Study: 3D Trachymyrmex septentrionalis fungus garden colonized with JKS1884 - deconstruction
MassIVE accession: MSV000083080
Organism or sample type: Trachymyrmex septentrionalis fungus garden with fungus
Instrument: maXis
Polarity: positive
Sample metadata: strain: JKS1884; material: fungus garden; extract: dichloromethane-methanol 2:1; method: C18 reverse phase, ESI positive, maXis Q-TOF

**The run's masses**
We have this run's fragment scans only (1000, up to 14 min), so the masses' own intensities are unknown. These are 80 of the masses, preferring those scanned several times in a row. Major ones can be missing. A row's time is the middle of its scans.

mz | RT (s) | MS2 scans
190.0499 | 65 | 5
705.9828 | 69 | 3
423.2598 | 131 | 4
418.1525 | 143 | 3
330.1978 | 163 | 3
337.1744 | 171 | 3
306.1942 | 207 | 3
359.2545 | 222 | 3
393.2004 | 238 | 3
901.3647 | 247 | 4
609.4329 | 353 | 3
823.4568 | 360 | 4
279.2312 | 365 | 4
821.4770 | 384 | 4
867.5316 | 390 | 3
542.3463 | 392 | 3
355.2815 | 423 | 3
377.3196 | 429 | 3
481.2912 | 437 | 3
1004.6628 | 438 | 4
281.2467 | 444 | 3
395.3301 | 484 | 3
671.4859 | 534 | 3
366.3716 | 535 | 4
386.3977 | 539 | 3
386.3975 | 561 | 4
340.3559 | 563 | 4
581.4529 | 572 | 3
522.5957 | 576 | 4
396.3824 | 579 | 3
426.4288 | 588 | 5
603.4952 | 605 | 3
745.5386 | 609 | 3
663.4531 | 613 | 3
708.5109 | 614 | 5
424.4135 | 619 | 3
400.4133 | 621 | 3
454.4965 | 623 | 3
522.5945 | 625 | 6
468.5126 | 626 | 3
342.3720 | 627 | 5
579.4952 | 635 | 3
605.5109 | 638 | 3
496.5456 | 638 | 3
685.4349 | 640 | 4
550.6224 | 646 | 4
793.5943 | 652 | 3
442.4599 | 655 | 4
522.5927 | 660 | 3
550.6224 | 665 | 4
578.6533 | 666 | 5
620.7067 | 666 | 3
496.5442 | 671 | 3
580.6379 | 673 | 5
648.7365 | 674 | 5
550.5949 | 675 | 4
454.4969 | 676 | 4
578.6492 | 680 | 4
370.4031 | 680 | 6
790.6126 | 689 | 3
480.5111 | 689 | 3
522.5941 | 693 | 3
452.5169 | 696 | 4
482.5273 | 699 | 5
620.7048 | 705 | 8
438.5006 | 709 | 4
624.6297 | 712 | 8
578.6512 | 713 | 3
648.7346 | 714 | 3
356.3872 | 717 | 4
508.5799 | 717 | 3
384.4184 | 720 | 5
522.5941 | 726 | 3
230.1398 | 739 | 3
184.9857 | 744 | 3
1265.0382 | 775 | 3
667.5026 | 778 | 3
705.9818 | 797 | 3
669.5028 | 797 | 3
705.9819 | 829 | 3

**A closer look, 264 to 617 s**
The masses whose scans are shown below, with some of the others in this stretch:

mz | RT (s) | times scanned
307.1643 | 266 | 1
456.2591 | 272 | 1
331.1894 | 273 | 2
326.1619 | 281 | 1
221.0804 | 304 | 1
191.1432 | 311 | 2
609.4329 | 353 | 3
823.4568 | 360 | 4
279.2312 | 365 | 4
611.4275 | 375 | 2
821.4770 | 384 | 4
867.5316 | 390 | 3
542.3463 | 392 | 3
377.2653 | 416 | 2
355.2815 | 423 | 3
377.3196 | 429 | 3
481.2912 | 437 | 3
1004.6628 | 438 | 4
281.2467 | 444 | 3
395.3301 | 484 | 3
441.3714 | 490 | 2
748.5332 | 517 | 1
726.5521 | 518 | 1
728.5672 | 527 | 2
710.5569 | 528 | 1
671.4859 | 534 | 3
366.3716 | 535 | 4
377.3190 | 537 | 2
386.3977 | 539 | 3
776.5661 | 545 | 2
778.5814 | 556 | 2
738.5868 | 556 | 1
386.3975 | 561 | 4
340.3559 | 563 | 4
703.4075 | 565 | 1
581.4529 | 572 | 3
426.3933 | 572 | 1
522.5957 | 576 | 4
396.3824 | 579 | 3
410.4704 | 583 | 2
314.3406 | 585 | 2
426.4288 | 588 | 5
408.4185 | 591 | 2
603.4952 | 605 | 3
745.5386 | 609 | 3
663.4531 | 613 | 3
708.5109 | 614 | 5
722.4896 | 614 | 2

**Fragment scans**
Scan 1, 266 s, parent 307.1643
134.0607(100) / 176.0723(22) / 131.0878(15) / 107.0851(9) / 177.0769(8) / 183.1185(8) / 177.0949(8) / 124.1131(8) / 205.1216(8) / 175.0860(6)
Tentative composition C16H23N2O4+.
Assigned peaks: 107.0851 C8H11+; 124.1131 C8H14N+ (loss of C8H9NO4); 134.0607 C8H8NO+ (loss of C8H15NO3); 175.0860 C10H11N2O+ (loss of C6H12O3); 205.1216 C13H17O2+ (loss of C3H6N2O2)

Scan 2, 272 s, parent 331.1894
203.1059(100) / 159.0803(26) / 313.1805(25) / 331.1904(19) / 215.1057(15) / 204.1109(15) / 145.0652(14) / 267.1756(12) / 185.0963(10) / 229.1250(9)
[M+H]+ of C20H26O4; probably 15-Hydroxy-7-oxodehydroabietic acid, CC(C)(O)c1ccc2c(c1)C(=O)CC1C(C)(C(=O)O)CCCC21C or a near isomer. Likely class: Prenol lipids.
Assigned peaks: 145.0652 C10H9O+ (loss of C10H18O3); 159.0803 C11H11O+ (loss of C9H16O3); 185.0963 C13H13O+ (loss of C7H14O3); 203.1059 C13H15O2+ (loss of C7H12O2); 267.1756 C19H23O+ (loss of CH2O2 + H2O); 313.1805 C20H25O3+ (loss of H2O); 331.1904 C20H27O4+ precursor
Ranked candidates for C20H26O4 [M+H]+: 15-Hydroxy-7-oxodehydroabietic acid, CC(C)(O)c1ccc2c(c1)C(=O)CC1C(C)(C(=O)O)CCCC21C 0.32; something else 0.68

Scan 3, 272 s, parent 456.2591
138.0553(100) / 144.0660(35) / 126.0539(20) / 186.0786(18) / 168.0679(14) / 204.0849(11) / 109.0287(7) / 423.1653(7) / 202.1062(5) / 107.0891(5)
Ion C23H38NO8+, likely [M+H]+ of C23H37NO8; structure open. This scan alone may not settle the call.
Assigned peaks: 109.0287 C6H5O2+; 138.0553 C7H8NO2+; 144.0660 C6H10NO3+
Ranked candidates for C23H37NO8 [M+H]+: Brasilane E, CC(=O)NC1C(OCC2(C=O)OC23CC(C)(C)CC2C(C)CCC23)OC(CO)C(O)C1O 0.15; something else 0.85

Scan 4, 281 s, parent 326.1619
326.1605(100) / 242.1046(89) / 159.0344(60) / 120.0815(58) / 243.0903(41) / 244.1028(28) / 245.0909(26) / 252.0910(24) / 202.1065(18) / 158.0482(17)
Small ions: 120.0815 C8H10N+. Possible markers: 120.0815 (phenylalanine immonium). No confident formula. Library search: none.

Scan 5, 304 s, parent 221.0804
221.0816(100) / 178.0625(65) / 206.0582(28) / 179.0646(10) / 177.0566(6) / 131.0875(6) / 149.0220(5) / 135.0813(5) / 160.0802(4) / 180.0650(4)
Ion C12H13O4+, likely [M+H]+ of C12H12O4; structure open.
Assigned peaks: 135.0813 C9H11O+ (loss of C3H2O3); 178.0625 C10H10O3+•; 206.0582 C11H10O4+•; 221.0816 C12H13O4+ precursor

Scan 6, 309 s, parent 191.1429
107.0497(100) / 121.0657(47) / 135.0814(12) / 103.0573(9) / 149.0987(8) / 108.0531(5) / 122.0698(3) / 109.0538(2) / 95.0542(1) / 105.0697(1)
Composition C13H19O+; not identified further.
Assigned peaks: 107.0497 C7H7O+ (loss of C6H12); 121.0657 C8H9O+ (loss of C5H10); 135.0814 C9H11O+ (loss of C4H8)

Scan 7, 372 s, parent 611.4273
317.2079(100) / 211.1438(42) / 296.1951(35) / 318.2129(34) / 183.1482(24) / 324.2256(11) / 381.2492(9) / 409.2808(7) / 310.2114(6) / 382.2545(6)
Composition C36H60NaO6+; not identified further. This ion alone may not settle the call.
Assigned peaks: 317.2079 C18H30NaO3+

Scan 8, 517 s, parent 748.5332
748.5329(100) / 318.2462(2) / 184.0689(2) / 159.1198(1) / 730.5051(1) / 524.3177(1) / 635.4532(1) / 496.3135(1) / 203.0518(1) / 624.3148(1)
Composition C41H75NNaO9+; not identified further. This ion alone may not settle the call.

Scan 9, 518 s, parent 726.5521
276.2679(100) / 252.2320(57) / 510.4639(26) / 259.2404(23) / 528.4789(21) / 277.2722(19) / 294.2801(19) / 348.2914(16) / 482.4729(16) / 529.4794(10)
Probably HexCer 35:3;O3, C41H75NO9, as [M+H]+.
Assigned peaks: 252.2320 C16H30NO+; 276.2679 C19H34N+; 294.2801 C19H36NO+; 348.2914 C22H38NO2+; 482.4729 C34H60N+; 528.4789 C35H62NO2+ (loss of C6H14O7)

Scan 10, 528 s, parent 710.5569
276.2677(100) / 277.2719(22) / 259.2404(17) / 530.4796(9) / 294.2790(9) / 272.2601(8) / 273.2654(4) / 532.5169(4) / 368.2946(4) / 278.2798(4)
Composition C41H76NO8+; not identified further.
Assigned peaks: 272.2601 C16H34NO2+; 276.2677 C19H34N+; 294.2790 C19H36NO+; 368.2946 C25H38NO+; 530.4796 C31H64NO5+ (loss of C10H12O3)

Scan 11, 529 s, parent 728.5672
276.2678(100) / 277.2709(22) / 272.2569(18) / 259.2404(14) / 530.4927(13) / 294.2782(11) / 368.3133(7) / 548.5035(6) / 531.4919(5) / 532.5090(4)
[M+H]+ of HexCer 35:2;O3, C41H77NO9.
Assigned peaks: 276.2678 C19H34N+; 294.2782 C19H36NO+; 530.4927 C35H64NO2+ (loss of C6H14O7); 531.4919 C39H63+; 532.5090 C35H66NO2+ (loss of C6H12O7); 548.5035 C35H66NO3+ (loss of C6H12O6)

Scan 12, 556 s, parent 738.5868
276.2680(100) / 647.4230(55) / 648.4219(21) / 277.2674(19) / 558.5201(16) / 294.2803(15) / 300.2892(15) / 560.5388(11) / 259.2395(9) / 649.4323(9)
Composition C43H80NO8+; not identified further. Likely class: Sphingolipids.
Assigned peaks: 276.2680 C19H34N+; 294.2803 C19H36NO+; 300.2892 C18H38NO2+; 560.5388 C37H70NO2+ (loss of C6H10O6)

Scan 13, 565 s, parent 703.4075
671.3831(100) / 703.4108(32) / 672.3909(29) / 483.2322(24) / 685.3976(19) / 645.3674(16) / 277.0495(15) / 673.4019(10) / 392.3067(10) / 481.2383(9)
Precursor loses H2O to 685.3976, CH4O to 671.3831. Formula candidates: C43H56N2NaO5+ 0.12. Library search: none.

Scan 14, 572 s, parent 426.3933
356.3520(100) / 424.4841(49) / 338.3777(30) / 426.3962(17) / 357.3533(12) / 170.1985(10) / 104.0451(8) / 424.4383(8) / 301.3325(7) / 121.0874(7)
Composition C26H52NO3+; not identified further.
Assigned peaks: 338.3777 C23H48N+ (loss of C3H4O3); 356.3520 C22H46NO2+ (loss of C4H6O); 426.3962 C26H52NO3+ precursor

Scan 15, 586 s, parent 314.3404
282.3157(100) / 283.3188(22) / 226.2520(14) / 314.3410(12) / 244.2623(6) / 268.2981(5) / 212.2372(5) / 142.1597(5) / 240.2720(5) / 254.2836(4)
Ion C20H44NO+, likely [M+H]+ of C20H43NO; structure open.
Assigned peaks: 142.1597 C9H20N+ (loss of C11H24O); 212.2372 C14H30N+ (loss of C6H14O); 226.2520 C15H32N+ (loss of C5H12O); 254.2836 C17H36N+ (loss of C3H8O); 282.3157 C19H40N+ (loss of CH4O); 314.3410 C20H44NO+ precursor

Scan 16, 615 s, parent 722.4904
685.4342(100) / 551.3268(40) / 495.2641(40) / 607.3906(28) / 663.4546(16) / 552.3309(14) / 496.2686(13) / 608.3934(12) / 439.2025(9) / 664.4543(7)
No confident formula. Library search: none.

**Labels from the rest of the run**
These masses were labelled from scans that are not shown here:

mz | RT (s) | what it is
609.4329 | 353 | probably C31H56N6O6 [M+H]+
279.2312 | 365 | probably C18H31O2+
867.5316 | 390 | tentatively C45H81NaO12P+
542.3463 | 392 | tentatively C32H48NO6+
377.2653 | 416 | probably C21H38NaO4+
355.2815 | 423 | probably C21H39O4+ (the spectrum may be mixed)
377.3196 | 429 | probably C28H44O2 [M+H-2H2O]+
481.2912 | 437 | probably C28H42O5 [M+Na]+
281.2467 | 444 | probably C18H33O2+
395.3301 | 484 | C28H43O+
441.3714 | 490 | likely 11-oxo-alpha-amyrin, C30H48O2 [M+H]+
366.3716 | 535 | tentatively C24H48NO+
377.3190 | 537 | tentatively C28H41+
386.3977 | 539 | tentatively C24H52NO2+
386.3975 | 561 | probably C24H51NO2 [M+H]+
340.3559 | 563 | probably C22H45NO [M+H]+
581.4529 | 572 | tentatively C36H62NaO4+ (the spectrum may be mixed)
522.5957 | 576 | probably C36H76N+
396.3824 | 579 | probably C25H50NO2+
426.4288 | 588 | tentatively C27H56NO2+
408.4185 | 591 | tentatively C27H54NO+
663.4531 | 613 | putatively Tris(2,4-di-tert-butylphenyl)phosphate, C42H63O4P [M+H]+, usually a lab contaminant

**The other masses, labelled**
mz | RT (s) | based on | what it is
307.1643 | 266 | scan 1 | tentatively C16H23N2O4+
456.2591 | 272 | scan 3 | probably C23H37NO8 [M+H]+
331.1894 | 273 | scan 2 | likely 15-Hydroxy-7-oxodehydroabietic acid or an isomer, C20H26O4 [M+H]+
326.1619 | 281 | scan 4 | no label
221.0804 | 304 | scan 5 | probably C12H12O4 [M+H]+
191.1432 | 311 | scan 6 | C13H19O+
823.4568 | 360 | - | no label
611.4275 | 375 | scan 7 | probably C36H60NaO6+
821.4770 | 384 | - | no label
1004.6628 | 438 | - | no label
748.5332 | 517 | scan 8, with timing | probably [M+Na]+ of the molecule that gives 726.5521 (likely HexCer 35:3;O3)
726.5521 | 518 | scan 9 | likely HexCer 35:3;O3, C41H75NO9 [M+H]+
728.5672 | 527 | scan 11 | HexCer 35:2;O3, C41H77NO9 [M+H]+
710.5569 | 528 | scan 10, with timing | probably [M+H-H2O]+ of the molecule that gives 728.5672 (HexCer 35:2;O3)
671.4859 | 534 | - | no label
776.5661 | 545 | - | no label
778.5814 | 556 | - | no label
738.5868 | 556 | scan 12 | C43H80NO8+
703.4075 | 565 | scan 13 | no label
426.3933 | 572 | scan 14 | C26H52NO3+
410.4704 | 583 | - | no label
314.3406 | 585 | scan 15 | probably C20H43NO [M+H]+
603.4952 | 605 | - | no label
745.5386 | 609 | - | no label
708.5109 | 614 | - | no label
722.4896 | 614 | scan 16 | no label

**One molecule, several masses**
- At 518 s, 2 masses probably come from one molecule, likely HexCer 35:3;O3 (C41H75NO9): 726.5521 [M+H]+ and 748.5332 [M+Na]+.
- At 527 s, 2 masses probably come from one molecule, HexCer 35:2;O3 (C41H77NO9): 728.5672 [M+H]+ and 710.5569 [M+H-H2O]+.